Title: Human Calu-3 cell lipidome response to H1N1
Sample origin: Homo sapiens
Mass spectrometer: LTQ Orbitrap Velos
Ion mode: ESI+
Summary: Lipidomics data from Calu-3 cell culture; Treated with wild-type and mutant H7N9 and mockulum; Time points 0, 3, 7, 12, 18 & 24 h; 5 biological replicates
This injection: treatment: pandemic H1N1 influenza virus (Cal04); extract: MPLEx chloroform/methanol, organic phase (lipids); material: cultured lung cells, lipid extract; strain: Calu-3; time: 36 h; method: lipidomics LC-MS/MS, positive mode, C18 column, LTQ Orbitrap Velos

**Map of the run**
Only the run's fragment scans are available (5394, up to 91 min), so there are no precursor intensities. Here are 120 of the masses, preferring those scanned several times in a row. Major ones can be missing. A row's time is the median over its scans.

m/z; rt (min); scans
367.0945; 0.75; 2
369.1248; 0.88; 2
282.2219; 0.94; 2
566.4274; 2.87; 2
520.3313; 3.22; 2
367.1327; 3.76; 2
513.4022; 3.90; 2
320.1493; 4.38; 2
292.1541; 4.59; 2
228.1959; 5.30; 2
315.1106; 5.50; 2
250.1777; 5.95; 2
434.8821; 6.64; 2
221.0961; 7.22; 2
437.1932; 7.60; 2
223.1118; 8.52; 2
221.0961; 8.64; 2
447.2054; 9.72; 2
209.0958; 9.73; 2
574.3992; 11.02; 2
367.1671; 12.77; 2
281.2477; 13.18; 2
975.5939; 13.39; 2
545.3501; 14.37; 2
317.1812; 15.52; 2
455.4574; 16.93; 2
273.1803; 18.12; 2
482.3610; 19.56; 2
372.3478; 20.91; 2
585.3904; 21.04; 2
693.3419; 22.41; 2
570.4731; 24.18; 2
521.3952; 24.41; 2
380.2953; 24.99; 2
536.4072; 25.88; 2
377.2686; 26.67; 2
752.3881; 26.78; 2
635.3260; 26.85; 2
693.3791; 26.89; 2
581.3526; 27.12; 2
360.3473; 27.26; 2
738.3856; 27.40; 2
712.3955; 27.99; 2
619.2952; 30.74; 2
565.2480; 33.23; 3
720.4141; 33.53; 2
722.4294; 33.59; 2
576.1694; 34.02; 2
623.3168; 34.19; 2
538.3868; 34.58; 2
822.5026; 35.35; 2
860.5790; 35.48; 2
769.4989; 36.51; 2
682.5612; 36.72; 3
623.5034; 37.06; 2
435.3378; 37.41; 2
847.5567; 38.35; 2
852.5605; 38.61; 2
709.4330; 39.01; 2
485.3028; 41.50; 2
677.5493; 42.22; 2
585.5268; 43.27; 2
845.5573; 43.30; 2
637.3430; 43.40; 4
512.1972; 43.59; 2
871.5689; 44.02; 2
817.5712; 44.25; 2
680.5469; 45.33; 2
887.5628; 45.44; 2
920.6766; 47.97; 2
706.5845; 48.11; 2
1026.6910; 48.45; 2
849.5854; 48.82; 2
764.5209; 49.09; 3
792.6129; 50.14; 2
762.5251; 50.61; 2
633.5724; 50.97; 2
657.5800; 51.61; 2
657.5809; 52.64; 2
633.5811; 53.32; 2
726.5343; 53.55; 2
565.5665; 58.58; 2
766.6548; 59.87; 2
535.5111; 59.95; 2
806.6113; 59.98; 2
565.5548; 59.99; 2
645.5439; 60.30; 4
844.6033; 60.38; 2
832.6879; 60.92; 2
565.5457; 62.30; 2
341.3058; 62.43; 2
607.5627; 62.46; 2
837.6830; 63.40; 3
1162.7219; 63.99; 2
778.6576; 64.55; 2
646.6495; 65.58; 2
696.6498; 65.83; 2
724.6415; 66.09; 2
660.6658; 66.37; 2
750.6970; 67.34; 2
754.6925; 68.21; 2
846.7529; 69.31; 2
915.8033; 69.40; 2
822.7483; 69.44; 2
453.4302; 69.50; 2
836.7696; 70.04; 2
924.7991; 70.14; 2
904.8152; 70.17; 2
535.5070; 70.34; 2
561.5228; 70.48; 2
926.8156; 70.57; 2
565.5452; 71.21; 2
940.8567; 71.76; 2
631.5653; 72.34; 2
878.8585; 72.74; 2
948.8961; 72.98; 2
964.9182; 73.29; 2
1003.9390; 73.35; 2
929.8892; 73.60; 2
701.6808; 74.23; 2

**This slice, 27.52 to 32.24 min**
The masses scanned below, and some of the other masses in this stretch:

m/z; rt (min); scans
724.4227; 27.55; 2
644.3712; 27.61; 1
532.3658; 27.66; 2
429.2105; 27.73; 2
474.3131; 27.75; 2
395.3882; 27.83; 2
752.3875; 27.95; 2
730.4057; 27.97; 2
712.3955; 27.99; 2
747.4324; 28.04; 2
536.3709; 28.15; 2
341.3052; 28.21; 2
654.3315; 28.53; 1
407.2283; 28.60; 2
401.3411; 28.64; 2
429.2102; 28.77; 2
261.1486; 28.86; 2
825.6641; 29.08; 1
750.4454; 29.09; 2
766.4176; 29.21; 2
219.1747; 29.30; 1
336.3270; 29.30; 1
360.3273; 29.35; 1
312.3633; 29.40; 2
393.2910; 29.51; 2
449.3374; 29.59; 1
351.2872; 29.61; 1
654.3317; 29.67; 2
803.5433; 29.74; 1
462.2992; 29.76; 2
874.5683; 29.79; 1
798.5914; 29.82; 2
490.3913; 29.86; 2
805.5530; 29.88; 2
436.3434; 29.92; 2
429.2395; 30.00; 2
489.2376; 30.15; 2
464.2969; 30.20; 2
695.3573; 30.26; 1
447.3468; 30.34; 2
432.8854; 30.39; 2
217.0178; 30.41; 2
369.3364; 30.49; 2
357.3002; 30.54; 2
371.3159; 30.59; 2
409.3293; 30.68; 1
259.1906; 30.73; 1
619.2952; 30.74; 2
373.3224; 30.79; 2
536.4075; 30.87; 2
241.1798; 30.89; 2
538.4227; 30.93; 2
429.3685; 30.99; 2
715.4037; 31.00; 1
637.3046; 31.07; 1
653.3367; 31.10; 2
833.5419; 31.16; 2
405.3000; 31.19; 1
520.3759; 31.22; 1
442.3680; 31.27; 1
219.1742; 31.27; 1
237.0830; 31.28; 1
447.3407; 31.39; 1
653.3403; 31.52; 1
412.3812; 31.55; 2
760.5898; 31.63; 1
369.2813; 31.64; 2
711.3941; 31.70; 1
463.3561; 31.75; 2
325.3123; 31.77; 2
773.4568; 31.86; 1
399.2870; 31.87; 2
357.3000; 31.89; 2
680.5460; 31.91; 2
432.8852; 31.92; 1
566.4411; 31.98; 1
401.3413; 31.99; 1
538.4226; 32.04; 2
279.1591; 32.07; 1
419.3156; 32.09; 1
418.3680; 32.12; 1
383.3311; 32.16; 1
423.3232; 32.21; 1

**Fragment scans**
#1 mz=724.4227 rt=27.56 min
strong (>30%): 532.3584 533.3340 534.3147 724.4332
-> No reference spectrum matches. Ranked ion formulas (unconfirmed): C45H58NO7+, score 0.11.

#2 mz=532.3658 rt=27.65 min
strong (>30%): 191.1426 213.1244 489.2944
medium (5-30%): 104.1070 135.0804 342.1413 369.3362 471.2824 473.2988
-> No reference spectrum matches. Formula: undetermined. By mass alone: 135.0804 C9H11O+, 104.1070 C5H14NO+.

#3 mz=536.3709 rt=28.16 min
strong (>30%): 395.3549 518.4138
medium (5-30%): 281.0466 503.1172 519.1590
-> Fragments are those of a lysophosphatidylethanolamine. Mass fits LPE 22:1, C27H54NO7P, as [M+H]+. The chain is known only by its carbons and double bonds.

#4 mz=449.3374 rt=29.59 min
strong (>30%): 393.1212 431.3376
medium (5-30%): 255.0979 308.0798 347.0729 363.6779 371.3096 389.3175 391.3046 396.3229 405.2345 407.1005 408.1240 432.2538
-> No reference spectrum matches. Formula: undetermined. Neutral losses: C2H4O2 to 389.3175.

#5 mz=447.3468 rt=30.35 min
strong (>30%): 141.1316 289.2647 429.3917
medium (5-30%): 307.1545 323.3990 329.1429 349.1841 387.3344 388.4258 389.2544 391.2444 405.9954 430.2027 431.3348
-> Tentative composition C28H47O4+. This scan alone may not settle the call. Much of the strong signal is not assigned to this ion.

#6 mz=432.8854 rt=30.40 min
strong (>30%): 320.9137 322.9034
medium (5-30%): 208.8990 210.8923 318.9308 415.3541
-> Likely inorganic or metal-containing ion. (p = 0.80)

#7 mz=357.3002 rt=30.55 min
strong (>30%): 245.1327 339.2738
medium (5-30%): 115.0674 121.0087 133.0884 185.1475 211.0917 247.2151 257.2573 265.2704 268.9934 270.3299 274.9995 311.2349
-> Tentative composition C21H41O4+. This scan alone may not settle the call.

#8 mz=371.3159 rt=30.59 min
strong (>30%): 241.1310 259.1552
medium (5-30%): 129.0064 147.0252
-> Ion formula C22H43O4+; adduct and structure open. This scan alone may not settle the call. Much of the strong signal is not assigned to this ion.

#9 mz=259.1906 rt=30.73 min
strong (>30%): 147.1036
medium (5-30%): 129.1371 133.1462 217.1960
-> Tentative composition C14H27O4+. Another ion of the same compound would help confirm this. Much of the strong signal is not assigned to this ion.

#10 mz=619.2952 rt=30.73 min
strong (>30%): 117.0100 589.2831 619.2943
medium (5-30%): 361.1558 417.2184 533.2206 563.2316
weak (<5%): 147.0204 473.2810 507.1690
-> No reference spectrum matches. Ranked ion formulas (unconfirmed): C33H49O7P2+, score 0.18. Neutral losses: CH2O to 589.2831, C4H8 to 563.2316.

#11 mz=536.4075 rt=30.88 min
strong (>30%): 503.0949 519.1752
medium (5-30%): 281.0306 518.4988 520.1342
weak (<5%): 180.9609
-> Ion formula C28H59NO6P+; adduct and structure open. This scan alone may not settle the call. Much of the strong signal is not assigned to this ion.

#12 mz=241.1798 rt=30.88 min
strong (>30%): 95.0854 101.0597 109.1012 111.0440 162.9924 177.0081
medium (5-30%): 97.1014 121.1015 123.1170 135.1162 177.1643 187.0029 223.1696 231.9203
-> Tentative composition C14H25O3+. This scan alone may not settle the call. (p = 0.75).
Peak formulas, by exact mass: 223.1696 C14H23O2+ (H2O lost); 177.1643 C13H21+ (CH2O2 + H2O lost); 135.1162 C10H15+; 123.1170 C9H15+; 121.1015 C9H13+; 111.0440 C6H7O2+; 109.1012 C8H13+; 101.0597 C5H9O2+; 97.1014 C7H13+; 95.0854 C7H11+

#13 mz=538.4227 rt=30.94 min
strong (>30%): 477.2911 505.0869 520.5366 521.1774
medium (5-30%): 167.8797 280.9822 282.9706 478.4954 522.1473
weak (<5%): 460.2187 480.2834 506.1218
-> Ion formula C28H61NO6P+; adduct and structure open. This scan alone may not settle the call. Much of the strong signal is not assigned to this ion.

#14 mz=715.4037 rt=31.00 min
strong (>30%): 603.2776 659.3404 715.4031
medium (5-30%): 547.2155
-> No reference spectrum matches. Ranked ion formulas (unconfirmed): C40H59O11+, score 0.51. If right, neutral C40H58O11, [M+H]+. Under C40H59O11+: assigned ions: 659.3404 C36H51O11+, 603.2776 C32H43O11+, 547.2155 C28H35O11+. Neutral losses: C4H8 to 659.3404.

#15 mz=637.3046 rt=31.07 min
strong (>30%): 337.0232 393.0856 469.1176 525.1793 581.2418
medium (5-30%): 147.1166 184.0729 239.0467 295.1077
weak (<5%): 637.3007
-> Ion C33H51O8P2+, likely [M+H]+ of C33H50O8P2; structure open. (p = 0.76). Class: Organic phosphoric acids and derivatives.
Ranked candidates for C33H50O8P2 [M+H]+: CC(C)(C)c1ccc(OP2(=O)OCC3(CO2)COP(=O)(Oc2ccc(C(C)(C)C)cc2C(C)(C)C)OC3)c(C(C)(C)C)c1 0.38; not listed 0.62
Peak formulas, by exact mass: 637.3007 precursor; 581.2418 C29H43O8P2+ (C4H8 lost); 525.1793 C25H35O8P2+; 469.1176 C21H27O8P2+; 393.0856 C15H23O8P2+; 337.0232 C11H15O8P2+; 239.0467 C11H12O4P+; 147.1166 C11H15+

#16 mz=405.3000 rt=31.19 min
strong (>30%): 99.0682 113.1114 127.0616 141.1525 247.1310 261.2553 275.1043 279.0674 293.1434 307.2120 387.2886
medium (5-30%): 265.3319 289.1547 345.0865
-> Tentative composition C25H41O4+. This scan alone may not settle the call. Much of the strong signal is not assigned to this ion.

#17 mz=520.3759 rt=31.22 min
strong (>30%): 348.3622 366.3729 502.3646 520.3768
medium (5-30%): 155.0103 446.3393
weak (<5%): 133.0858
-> Probably LPC O-19:2, C27H54NO6P, as [M+H]+. (p = 0.81).
Peak formulas, by exact mass: 520.3768 precursor; 502.3646 C27H53NO5P+ (H2O lost); 446.3393 C24H49NO4P+ (C3H6O2 lost); 366.3729 C24H48NO+; 348.3622 C24H46N+; 155.0103 C3H8O5P+

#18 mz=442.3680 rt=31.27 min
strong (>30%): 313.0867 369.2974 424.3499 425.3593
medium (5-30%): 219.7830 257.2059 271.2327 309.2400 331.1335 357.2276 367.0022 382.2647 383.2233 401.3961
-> Tentative composition C29H48NO2+. This scan alone may not settle the call. Much of the strong signal is not assigned to this ion.

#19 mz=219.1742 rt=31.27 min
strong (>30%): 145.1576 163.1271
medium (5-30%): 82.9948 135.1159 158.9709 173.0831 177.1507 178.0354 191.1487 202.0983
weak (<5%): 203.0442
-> Tentative composition C15H23O+. This scan alone may not settle the call. Much of the strong signal is not assigned to this ion.

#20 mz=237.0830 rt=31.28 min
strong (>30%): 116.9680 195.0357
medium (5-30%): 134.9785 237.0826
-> Likely inorganic or metal-containing ion. (p = 0.93)

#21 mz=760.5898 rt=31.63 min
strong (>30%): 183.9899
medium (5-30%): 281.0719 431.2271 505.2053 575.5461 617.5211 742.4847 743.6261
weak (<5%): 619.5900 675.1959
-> Tentative composition C42H83NO8P+. This scan alone may not settle the call. Much of the strong signal is not assigned to this ion.

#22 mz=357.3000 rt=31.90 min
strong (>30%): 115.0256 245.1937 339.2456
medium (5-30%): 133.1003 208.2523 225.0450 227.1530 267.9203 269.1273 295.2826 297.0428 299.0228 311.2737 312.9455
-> Ion formula C21H41O4+; adduct and structure open. This scan alone may not settle the call.

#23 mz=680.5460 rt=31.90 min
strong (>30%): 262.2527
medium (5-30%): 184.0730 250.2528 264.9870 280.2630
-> Ion C40H74NO7+, likely [M+H-H2O]+ of C40H75NO8; structure open. (p = 0.97). Class: Sphingolipids.
Peak formulas, by exact mass: 280.2630 C18H34NO+; 262.2527 C18H32N+; 250.2528 C17H32N+

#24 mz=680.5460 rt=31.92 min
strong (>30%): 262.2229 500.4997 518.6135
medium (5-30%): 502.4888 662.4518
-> Ion formula C40H74NO7+; adduct and structure open. This scan alone may not settle the call.

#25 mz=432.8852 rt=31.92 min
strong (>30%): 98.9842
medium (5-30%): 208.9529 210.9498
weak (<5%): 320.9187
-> Likely inorganic or metal-containing ion. (p = 0.80)

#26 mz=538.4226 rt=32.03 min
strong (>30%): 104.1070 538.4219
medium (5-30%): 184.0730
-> Ion C28H61NO6P+, likely [M+H]+ of C28H60NO6P; structure open. (p = 0.97).
Peak formulas, by exact mass: 538.4219 precursor; 184.0730 C5H15NO4P+; 104.1070 C5H14NO+

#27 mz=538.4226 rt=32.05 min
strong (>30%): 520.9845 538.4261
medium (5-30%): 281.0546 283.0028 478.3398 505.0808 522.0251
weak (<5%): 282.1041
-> Ion formula C28H61NO6P+; adduct and structure open. This scan alone may not settle the call. Much of the strong signal is not assigned to this ion.

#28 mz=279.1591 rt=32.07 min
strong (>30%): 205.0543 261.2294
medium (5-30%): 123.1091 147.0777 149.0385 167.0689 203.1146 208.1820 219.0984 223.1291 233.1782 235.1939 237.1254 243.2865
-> Ion formula C16H23O4+; adduct and structure open. This scan alone may not settle the call. Much of the strong signal is not assigned to this ion.

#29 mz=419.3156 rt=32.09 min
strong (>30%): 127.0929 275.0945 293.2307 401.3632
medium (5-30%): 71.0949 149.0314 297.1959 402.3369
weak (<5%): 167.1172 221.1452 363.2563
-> Tentative composition C26H43O4+. This scan alone may not settle the call. Much of the strong signal is not assigned to this ion.

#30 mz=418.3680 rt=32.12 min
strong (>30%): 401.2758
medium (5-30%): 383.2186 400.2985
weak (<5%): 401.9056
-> Tentative composition C27H48NO2+. Much of the strong signal is not assigned to this ion.

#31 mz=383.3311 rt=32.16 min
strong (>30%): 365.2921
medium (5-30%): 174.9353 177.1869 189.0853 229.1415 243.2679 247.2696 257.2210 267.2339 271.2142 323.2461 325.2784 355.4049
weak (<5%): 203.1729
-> Ion formula C27H43O+; adduct and structure open. This scan alone may not settle the call. Much of the strong signal is not assigned to this ion.

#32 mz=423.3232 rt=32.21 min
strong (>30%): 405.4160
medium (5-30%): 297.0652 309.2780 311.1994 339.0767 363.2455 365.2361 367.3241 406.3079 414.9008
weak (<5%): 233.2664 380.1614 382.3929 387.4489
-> Ion formula C27H44NaO2+; adduct and structure open. Another ion of the same compound would help confirm this.

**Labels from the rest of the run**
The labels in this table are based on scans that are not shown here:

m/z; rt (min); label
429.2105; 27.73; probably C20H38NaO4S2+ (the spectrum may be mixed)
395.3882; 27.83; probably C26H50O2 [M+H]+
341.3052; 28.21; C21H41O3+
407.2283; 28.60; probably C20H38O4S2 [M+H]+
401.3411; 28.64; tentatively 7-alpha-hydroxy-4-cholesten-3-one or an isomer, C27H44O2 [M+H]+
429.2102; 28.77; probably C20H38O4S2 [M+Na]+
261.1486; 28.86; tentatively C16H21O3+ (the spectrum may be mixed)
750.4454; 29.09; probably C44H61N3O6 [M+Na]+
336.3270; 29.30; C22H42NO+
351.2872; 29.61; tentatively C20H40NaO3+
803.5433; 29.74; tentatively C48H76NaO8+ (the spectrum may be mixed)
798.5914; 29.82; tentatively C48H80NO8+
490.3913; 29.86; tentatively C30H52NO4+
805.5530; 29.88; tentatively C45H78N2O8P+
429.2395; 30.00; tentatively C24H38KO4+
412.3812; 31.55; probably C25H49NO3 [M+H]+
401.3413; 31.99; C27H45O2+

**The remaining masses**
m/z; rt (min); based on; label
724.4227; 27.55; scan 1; unknown
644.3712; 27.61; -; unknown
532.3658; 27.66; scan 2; unknown
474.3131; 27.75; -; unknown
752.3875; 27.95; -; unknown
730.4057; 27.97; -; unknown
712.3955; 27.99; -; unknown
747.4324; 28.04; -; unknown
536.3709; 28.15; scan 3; LPE 22:1, C27H54NO7P [M+H]+
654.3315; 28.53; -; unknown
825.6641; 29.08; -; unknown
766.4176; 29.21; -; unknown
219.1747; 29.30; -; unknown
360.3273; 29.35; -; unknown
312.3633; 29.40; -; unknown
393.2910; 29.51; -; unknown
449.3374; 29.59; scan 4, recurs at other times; unknown (perhaps background, or a peak's tail)
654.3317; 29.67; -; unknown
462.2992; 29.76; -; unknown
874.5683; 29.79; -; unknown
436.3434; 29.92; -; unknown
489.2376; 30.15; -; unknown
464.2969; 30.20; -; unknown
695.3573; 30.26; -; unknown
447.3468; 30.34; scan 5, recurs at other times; tentatively C28H47O4+ (the spectrum may be mixed) (perhaps background, or a peak's tail)
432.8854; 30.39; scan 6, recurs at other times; probably an inorganic or metal-containing ion (perhaps background, or a peak's tail)
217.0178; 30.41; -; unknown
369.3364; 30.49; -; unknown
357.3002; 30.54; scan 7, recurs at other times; tentatively C21H41O4+ (perhaps background, or a peak's tail)
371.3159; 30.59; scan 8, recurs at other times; probably C22H43O4+ (the spectrum may be mixed) (perhaps background, or a peak's tail)
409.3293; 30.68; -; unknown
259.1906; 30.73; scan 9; tentatively C14H27O4+ (the spectrum may be mixed)
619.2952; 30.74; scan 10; unknown
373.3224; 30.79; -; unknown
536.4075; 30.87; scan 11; probably C28H59NO6P+ (the spectrum may be mixed)
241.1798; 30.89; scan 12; tentatively C14H25O3+
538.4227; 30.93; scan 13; probably C28H61NO6P+ (the spectrum may be mixed)
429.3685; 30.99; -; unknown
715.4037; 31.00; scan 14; unknown
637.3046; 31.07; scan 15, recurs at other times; probably C33H50O8P2 [M+H]+ (perhaps background, or a peak's tail)
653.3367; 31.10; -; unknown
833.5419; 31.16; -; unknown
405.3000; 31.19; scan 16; tentatively C25H41O4+ (the spectrum may be mixed)
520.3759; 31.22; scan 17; likely LPC O-19:2, C27H54NO6P [M+H]+
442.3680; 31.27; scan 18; tentatively C29H48NO2+ (the spectrum may be mixed)
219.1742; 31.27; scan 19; tentatively C15H23O+ (the spectrum may be mixed)
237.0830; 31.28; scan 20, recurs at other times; probably an inorganic or metal-containing ion (perhaps background, or a peak's tail)
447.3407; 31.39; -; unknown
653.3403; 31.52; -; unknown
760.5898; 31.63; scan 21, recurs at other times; tentatively C42H83NO8P+ (the spectrum may be mixed) (perhaps background, or a peak's tail)
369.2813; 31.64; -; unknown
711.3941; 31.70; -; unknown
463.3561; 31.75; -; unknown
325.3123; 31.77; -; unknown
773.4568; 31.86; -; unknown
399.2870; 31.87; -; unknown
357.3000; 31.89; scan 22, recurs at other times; probably C21H41O4+ (perhaps background, or a peak's tail)
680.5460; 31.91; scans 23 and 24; probably C40H75NO8 [M+H-H2O]+
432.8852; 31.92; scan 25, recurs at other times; probably an inorganic or metal-containing ion (perhaps background, or a peak's tail)
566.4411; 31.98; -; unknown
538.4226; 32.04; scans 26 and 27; probably C28H60NO6P [M+H]+
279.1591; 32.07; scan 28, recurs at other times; probably C16H23O4+ (the spectrum may be mixed) (perhaps background, or a peak's tail)
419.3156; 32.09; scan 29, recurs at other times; tentatively C26H43O4+ (the spectrum may be mixed) (perhaps background, or a peak's tail)
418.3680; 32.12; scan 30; tentatively C27H48NO2+ (the spectrum may be mixed)
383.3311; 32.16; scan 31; probably C27H43O+ (the spectrum may be mixed)
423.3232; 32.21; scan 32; probably C27H44NaO2+